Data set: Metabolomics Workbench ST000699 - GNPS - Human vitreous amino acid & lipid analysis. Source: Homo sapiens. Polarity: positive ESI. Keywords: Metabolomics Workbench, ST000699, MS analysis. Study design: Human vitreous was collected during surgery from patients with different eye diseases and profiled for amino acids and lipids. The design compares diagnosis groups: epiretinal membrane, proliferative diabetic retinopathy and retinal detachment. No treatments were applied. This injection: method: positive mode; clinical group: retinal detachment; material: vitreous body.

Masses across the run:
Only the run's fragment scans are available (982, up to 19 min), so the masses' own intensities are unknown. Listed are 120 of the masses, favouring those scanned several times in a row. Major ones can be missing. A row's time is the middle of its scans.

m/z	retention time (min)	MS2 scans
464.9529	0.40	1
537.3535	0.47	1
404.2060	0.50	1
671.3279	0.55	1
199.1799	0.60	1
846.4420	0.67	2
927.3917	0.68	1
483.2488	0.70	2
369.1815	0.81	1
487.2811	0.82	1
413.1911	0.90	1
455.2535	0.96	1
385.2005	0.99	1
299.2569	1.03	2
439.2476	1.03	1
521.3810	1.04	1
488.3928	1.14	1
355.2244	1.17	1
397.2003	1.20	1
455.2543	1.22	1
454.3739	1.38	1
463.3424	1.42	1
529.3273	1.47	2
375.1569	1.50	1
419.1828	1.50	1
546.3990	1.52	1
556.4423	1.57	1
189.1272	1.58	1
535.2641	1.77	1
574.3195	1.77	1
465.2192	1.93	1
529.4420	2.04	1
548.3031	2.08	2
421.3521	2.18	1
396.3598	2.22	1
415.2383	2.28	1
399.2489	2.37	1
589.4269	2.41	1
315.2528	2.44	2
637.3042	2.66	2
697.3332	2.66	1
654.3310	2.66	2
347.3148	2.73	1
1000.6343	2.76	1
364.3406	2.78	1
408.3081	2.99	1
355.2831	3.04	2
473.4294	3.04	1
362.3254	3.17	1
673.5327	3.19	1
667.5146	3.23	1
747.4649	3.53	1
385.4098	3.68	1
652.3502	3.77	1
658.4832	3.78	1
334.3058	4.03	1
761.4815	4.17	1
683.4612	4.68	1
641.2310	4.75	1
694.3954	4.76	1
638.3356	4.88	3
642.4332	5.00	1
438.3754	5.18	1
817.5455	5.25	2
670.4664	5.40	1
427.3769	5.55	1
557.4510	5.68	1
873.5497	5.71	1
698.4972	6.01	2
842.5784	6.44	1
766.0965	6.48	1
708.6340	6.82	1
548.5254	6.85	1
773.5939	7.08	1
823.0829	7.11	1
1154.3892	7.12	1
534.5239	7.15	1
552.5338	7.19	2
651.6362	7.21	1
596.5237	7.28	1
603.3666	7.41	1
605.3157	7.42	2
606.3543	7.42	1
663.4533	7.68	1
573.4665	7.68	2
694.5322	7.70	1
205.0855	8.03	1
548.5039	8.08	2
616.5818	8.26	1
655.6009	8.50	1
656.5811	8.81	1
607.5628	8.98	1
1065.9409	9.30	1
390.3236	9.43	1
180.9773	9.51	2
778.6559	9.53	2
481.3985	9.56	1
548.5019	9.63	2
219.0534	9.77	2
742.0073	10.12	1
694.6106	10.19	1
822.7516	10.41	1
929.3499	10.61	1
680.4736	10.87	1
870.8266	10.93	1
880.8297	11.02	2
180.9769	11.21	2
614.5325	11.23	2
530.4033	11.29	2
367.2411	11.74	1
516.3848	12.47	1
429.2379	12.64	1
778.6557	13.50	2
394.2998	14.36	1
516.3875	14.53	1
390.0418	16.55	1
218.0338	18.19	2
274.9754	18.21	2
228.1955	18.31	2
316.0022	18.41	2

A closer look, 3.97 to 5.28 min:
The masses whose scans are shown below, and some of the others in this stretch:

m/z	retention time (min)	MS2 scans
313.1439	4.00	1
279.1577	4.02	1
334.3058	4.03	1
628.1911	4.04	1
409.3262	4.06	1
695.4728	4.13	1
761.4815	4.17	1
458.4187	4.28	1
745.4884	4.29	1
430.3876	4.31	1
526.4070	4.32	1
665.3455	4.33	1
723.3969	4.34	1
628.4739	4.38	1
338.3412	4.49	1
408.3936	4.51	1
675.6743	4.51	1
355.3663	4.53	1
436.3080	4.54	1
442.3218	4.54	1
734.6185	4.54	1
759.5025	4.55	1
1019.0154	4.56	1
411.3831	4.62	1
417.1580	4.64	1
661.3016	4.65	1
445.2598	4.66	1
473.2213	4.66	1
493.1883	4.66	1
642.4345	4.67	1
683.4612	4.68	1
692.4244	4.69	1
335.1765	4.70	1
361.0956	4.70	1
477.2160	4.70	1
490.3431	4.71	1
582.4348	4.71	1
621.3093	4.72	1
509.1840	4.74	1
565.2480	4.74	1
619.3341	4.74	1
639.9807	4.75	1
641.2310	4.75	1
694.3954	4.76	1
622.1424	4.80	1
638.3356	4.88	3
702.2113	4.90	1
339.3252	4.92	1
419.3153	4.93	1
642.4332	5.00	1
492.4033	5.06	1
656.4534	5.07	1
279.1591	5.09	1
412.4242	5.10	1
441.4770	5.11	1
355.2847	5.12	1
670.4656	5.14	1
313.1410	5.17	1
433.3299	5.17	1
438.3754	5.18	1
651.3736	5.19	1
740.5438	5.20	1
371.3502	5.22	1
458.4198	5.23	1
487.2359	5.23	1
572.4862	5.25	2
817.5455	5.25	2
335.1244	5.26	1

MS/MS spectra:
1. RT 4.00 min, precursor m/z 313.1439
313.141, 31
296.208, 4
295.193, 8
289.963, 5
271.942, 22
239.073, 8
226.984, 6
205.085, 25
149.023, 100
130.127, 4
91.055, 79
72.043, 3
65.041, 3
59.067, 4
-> Formula candidates: C19H21O4+ 0.68. The first would be C19H20O4 as [M+H]+. If C19H21O4+: peaks explained: 205.085 C12H13O3+, 149.023 C8H5O3+, 91.055 C7H7+.

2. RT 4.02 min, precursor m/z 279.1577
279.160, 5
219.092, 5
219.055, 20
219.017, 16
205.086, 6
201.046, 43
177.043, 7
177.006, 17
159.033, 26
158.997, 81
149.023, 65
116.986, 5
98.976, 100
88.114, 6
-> Reads as calcium adduct ion (CaC10H27N2O4+).

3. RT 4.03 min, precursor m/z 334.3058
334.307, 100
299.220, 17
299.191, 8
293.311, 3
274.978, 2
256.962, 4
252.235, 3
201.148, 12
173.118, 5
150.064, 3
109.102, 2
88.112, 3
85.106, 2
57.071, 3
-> Small ions: 109.102 C8H13+, 88.112 C5H14N+, 57.071 C4H9+.

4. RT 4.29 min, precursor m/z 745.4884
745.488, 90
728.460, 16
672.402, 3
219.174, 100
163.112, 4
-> Tentatively CC(C)(C)c1cc(Cn2c(=O)n(Cc3cc(C(C)(C)C)c(O)c(C(C)(C)C)c3)c(=O)n(Cc3cc(C(C)(C)C)c(O)c(C(C)(C)C)c3)c2=O)ccc1O (C44H61N3O6, [M+NH4]+). Likely class: Benzene and substituted derivatives.
Assigned peaks:
m/z 163.112 C11H15O+
m/z 219.174 C15H23O+
m/z 728.460 C44H62N3O6+ loss of NH3
m/z 745.488 C44H65N4O6+ precursor
Candidates for C44H61N3O6 [M+NH4]+, with the chance of each:
CC(C)(C)c1cc(Cn2c(=O)n(Cc3cc(C(C)(C)C)c(O)c(C(C)(C)C)c3)c(=O)n(Cc3cc(C(C)(C)C)c(O)c(C(C)(C)C)c3)c2=O)ccc1O: 0.67
none of these: 0.33

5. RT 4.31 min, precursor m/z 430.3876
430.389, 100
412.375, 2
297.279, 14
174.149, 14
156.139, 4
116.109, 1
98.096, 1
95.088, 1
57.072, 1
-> Ion C25H52NO4+, likely [M+H]+ of C25H51NO4; structure open. Likely class: Fatty Acyls.
Assigned peaks:
m/z 98.096 C6H12N+
m/z 156.139 C9H18NO+
m/z 174.149 C9H20NO2+
m/z 297.279 C19H37O2+
m/z 430.389 C25H52NO4+ precursor
Candidates for C25H51NO4 [M+H]+, with the chance of each:
CCCCCCCCCCCCCCCC(=O)OC(C)CN(CC(C)O)CC(C)O (in silico): 0.17
none of these: 0.83

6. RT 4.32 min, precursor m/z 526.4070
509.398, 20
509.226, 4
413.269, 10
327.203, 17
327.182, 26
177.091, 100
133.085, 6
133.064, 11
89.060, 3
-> Formula candidates: C30H56NO6+ 0.18.

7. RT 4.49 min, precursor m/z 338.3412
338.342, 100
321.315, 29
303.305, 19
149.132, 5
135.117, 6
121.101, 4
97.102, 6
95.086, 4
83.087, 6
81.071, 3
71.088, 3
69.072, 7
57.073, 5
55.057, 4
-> Ion formula C22H44NO+; adduct and structure open. Likely class: Fatty Acyls.
Assigned peaks:
m/z 95.086 C7H11+
m/z 97.102 C7H13+
m/z 121.101 C9H13+
m/z 135.117 C10H15+
m/z 149.132 C11H17+
m/z 303.305 C22H39+ loss of H2O + NH3
m/z 321.315 C22H41O+ loss of NH3
m/z 338.342 C22H44NO+ precursor

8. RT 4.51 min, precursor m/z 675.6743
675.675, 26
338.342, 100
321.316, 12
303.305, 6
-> Ion formula C44H87N2O2+; adduct and structure open. Likely class: Fatty Acyls.
Assigned peaks:
m/z 303.305 C22H39+
m/z 321.316 C22H41O+
m/z 338.342 C22H44NO+
m/z 675.675 C44H87N2O2+ precursor

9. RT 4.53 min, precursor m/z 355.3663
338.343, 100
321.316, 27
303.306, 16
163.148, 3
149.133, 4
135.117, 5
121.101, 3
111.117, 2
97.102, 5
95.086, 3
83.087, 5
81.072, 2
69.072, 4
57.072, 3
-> Tentative composition C22H47N2O+.
Assigned peaks:
m/z 97.102 C7H13+
m/z 135.117 C10H15+
m/z 338.343 C22H44NO+ loss of NH3

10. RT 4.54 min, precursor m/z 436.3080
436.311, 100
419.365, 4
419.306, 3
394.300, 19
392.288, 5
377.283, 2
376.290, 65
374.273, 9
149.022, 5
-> Mass differences fit C2H2O to 394.300, C2H4O2 to 376.290.

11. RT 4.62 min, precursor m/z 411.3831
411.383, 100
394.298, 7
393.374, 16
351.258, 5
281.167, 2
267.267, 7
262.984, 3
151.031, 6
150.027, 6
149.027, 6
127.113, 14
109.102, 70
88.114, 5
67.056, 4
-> Tentative composition C26H51O3+. This scan alone may not settle the call.
Assigned peaks:
m/z 109.102 C8H13+
m/z 267.267 C18H35O+
m/z 393.374 C26H49O2+ loss of H2O
m/z 411.383 C26H51O3+ precursor

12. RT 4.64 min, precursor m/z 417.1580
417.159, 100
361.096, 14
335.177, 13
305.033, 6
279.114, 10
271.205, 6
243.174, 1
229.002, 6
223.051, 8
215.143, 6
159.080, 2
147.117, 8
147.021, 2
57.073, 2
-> [M+H]+ of C19H30O6P2; a weak lead is CC(C)(C)c1ccc(OP2OCC3(COP(O)OC3)CO2)c(C(C)(C)C)c1 or something close to it.
Assigned peaks:
m/z 147.021 C5H8O3P+
m/z 147.117 C11H15+
m/z 159.080 C11H11O+
m/z 215.143 C15H19O+
m/z 223.051 C11H12O3P+
m/z 229.002 C5H11O6P2+
m/z 243.174 C17H23O+
m/z 305.033 C11H15O6P2+
m/z 335.177 C19H28O3P+ loss of H3O3P
m/z 361.096 C15H23O6P2+ loss of C4H8
m/z 417.159 C19H31O6P2+ precursor
Candidates for C19H30O6P2 [M+H]+, with the chance of each:
CC(C)(C)c1ccc(OP2OCC3(COP(O)OC3)CO2)c(C(C)(C)C)c1: 0.30
none of these: 0.70

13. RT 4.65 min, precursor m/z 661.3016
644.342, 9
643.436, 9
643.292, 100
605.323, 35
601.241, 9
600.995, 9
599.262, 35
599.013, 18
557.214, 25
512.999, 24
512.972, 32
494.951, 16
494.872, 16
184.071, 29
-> Mass differences fit H2O to 643.292.

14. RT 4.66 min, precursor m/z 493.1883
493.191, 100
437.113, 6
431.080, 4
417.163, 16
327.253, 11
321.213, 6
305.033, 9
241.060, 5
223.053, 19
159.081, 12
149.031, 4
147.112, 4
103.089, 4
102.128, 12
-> Tentative composition C25H35O6P2+. This scan alone may not settle the call.

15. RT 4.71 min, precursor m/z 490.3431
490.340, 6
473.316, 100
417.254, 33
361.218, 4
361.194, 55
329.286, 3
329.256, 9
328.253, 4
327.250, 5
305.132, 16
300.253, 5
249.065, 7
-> Tentative composition C29H49NO3P+. Likely class: Benzene and substituted derivatives.
Assigned peaks:
m/z 361.194 C21H30O3P+
m/z 417.254 C25H38O3P+ loss of C4H11N
m/z 473.316 C29H46O3P+ loss of NH3
m/z 490.340 C29H49NO3P+ precursor

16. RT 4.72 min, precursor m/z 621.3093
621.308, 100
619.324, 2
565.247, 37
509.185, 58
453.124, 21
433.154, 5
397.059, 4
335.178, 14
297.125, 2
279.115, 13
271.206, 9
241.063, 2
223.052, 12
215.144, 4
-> Ion C33H51O7P2+, likely [M+H]+ of C33H50O7P2; structure open. Likely class: Benzene and substituted derivatives.
Assigned peaks:
m/z 215.144 C15H19O+
m/z 223.052 C11H12O3P+
m/z 271.206 C19H27O+
m/z 397.059 C17H19O7P2+
m/z 433.154 C19H31O7P2+
m/z 453.124 C21H27O7P2+
m/z 509.185 C25H35O7P2+
m/z 565.247 C29H43O7P2+ loss of C4H8
m/z 621.308 C33H51O7P2+ precursor

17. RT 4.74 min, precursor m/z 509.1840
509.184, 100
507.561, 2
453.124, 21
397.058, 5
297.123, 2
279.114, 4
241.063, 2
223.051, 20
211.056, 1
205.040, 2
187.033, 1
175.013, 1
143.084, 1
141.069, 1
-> Likely metal adduct ion.

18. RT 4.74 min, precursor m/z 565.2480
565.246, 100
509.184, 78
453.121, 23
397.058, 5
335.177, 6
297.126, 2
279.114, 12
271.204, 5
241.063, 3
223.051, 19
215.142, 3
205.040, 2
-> Tentative composition C29H43O7P2+.
Assigned peaks:
m/z 271.204 C19H27O+
m/z 397.058 C17H19O7P2+
m/z 453.121 C21H27O7P2+
m/z 509.184 C25H35O7P2+ loss of C4H8
m/z 565.246 C29H43O7P2+ precursor

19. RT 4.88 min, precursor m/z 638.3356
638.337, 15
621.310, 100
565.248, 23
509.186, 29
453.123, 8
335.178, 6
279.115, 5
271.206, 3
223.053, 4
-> Tentative composition C33H54NO7P2+.
Assigned peaks:
m/z 279.115 C15H20O3P+
m/z 453.123 C21H27O7P2+
m/z 509.186 C25H35O7P2+
m/z 565.248 C29H43O7P2+ loss of C4H11N
m/z 621.310 C33H51O7P2+ loss of NH3
m/z 638.337 C33H54NO7P2+ precursor
Candidates for C33H50O7P2 [M+NH4]+, with the chance of each:
CC(C)(C)c1ccc(OP2OCC3(CO2)COP(=O)(Oc2ccc(C(C)(C)C)cc2C(C)(C)C)OC3)c(C(C)(C)C)c1: 0.30
none of these: 0.70

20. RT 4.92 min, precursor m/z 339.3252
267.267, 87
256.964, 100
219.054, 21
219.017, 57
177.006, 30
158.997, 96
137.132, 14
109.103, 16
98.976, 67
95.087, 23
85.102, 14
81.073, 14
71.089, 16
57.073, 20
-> Small ions: 137.132 C10H17+.

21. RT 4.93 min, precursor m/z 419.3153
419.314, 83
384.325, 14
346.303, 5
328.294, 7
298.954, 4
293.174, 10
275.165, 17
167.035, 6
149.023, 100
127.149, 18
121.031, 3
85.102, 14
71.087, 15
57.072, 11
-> Ion C26H43O4+, likely [M+H]+ of C26H42O4; structure open. Likely class: Benzene and substituted derivatives. This scan alone may not settle the call.
Assigned peaks:
m/z 127.149 C9H19+
m/z 149.023 C8H5O3+
m/z 167.035 C8H7O4+
m/z 275.165 C17H23O3+
m/z 293.174 C17H25O4+
m/z 419.314 C26H43O4+ precursor

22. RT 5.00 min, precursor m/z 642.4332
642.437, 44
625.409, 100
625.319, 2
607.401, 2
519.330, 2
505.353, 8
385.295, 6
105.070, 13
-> Tentative composition C38H60NO7+.
Assigned peaks:
m/z 105.070 C8H9+
m/z 385.295 C22H41O5+
m/z 505.353 C30H49O6+
m/z 625.409 C38H57O7+ loss of NH3
m/z 642.437 C38H60NO7+ precursor
Candidates for C38H56O7 [M+NH4]+, with the chance of each:
CCCCCCCCCCCCCCCC(=O)OCC(O)C1OC(c2ccc(C)cc2)OC2COC(c3ccc(C)cc3)OC21 (in silico): 0.10
none of these: 0.90

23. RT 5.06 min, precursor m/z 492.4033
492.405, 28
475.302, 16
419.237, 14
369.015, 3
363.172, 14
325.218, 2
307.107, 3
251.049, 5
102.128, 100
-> Formula candidates: C30H54NO4+ 0.20. Small ions: 102.128 C6H16N+.

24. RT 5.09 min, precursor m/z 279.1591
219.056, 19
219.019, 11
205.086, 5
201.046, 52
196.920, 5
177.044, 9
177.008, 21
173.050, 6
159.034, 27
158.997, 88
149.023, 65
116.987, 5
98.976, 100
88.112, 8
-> Reads as calcium adduct ion (CaC10H27N2O4+).

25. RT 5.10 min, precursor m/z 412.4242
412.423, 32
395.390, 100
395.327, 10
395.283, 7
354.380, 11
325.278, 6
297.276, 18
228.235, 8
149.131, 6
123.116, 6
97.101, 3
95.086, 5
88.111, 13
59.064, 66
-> Small ions: 123.116 C9H15+, 95.086 C7H11+.

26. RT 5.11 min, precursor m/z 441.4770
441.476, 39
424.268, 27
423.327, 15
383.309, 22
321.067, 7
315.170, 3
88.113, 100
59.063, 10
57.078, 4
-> Formula candidates: C28H61N2O+ 0.14. Small ions: 88.113 C5H14N+.

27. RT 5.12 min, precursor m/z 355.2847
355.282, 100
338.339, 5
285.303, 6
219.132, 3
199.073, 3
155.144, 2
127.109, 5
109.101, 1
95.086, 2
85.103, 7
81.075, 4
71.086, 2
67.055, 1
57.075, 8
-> Tentative composition C21H39O4+. May be an in-source fragment.

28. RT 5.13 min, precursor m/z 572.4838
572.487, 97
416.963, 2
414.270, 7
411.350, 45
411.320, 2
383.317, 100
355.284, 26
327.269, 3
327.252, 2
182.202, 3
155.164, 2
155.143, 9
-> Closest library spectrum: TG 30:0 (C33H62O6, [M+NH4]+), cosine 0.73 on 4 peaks; too weak to name it. Formula candidates: C40H62NO+ 0.22.

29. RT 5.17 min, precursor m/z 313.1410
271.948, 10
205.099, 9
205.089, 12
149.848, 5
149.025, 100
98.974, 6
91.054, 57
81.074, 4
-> Tentative composition C19H21O4+. This scan alone may not settle the call.

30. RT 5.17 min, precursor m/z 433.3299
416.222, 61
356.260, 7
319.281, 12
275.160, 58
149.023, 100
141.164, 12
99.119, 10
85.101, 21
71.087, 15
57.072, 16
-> Small ions: 141.164 C10H21+, 85.101 C6H13+.

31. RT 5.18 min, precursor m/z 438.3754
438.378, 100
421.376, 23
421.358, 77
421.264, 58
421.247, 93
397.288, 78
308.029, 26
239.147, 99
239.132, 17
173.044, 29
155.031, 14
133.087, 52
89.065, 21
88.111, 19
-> Tentative composition C23H52NO6+. This scan alone may not settle the call.

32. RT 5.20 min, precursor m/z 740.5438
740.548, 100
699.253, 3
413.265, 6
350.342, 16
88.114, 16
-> Tentative composition C38H79NO10P+.
Assigned peaks:
m/z 350.342 C23H44NO+
m/z 413.265 C19H42O7P+
m/z 740.548 C38H79NO10P+ precursor

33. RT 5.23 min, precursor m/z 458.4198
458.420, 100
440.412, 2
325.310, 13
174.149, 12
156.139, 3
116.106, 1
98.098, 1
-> Ion C27H56NO4+, likely [M+H]+ of C27H55NO4; structure open. Likely class: Fatty Acyls.
Assigned peaks:
m/z 116.106 C6H14NO+
m/z 156.139 C9H18NO+
m/z 174.149 C9H20NO2+
m/z 325.310 C21H41O2+
m/z 440.412 C27H54NO3+ loss of H2O
m/z 458.420 C27H56NO4+ precursor
Candidates for C27H55NO4 [M+H]+, with the chance of each:
CCCCCCCCCCCCCCCCCC(=O)OC(C)CN(CC(C)O)CC(C)O (in silico): 0.10
none of these: 0.90

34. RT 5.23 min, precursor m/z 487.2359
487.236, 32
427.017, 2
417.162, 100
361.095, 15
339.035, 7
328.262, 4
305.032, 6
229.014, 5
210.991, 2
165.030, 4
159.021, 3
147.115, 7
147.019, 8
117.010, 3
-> Ion C24H41O6P2+, likely [M+H]+ of C24H40O6P2; structure open.
Assigned peaks:
m/z 361.095 C15H23O6P2+
m/z 417.162 C19H31O6P2+ loss of C5H10
m/z 487.236 C24H41O6P2+ precursor
Candidates for C24H40O6P2 [M+H]+, with the chance of each:
CC(C)(C)COP1OCC2(CO1)COP(Oc1ccc(C(C)(C)C)cc1C(C)(C)C)OC2 (in silico): 0.20
none of these: 0.80

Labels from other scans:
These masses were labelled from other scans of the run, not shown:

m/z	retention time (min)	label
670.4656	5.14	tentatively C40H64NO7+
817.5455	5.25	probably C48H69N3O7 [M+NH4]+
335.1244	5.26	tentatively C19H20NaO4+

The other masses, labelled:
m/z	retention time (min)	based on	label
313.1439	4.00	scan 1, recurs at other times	unknown (perhaps background, or a peak's tail)
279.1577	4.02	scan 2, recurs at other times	probably a calcium adduct ion (perhaps background, or a peak's tail)
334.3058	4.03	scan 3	unknown
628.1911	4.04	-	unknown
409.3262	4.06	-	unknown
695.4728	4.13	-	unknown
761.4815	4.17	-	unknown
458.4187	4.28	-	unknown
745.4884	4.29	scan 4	tentatively CC(C)(C)c1cc(Cn2c(=O)n(Cc3cc(C(C)(C)C)c(O)c(C(C)(C)C)c3)c(=O)n(Cc3cc(C(C)(C)C)c(O)c(C(C)(C)C)c3)c2=O)ccc1O, C44H61N3O6 [M+NH4]+, usually a lab contaminant
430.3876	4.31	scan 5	probably C25H51NO4 [M+H]+
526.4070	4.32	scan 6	unknown
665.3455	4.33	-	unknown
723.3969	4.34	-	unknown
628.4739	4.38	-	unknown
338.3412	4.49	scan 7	C22H44NO+
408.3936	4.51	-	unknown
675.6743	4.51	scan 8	C44H87N2O2+
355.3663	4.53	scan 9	tentatively C22H47N2O+
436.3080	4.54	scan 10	unknown
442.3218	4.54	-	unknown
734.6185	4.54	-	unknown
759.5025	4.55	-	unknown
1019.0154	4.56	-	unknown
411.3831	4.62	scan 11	tentatively C26H51O3+
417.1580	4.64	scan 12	tentatively CC(C)(C)c1ccc(OP2OCC3(COP(O)OC3)CO2)c(C(C)(C)C)c1 or an isomer, C19H30O6P2 [M+H]+, usually a lab contaminant
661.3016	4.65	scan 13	unknown
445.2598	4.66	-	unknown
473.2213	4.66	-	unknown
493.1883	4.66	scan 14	tentatively C25H35O6P2+
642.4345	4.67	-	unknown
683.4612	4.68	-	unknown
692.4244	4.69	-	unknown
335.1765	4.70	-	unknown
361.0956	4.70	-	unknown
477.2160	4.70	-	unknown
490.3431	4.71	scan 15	tentatively C29H49NO3P+
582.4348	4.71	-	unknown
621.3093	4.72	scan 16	probably C33H50O7P2 [M+H]+
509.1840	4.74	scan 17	probably a metal adduct ion
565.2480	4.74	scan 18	tentatively C29H43O7P2+
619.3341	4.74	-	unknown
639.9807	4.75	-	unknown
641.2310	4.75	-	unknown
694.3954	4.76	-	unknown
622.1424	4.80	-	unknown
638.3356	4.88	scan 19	tentatively C33H54NO7P2+
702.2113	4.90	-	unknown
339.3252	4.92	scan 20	unknown
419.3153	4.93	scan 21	probably C26H42O4 [M+H]+
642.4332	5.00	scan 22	tentatively C38H60NO7+
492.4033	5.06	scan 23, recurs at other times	unknown (perhaps background, or a peak's tail)
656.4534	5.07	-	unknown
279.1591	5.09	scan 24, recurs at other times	probably a calcium adduct ion (perhaps background, or a peak's tail)
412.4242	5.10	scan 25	unknown
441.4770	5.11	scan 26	unknown
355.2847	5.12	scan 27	tentatively C21H39O4+
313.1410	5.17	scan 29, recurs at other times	tentatively C19H21O4+ (perhaps background, or a peak's tail)
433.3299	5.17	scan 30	unknown
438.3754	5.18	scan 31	tentatively C23H52NO6+
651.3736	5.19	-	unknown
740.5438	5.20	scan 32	tentatively C38H79NO10P+
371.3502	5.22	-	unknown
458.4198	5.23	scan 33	probably C27H55NO4 [M+H]+
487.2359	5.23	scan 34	probably C24H40O6P2 [M+H]+
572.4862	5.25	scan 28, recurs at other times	unknown (perhaps background, or a peak's tail)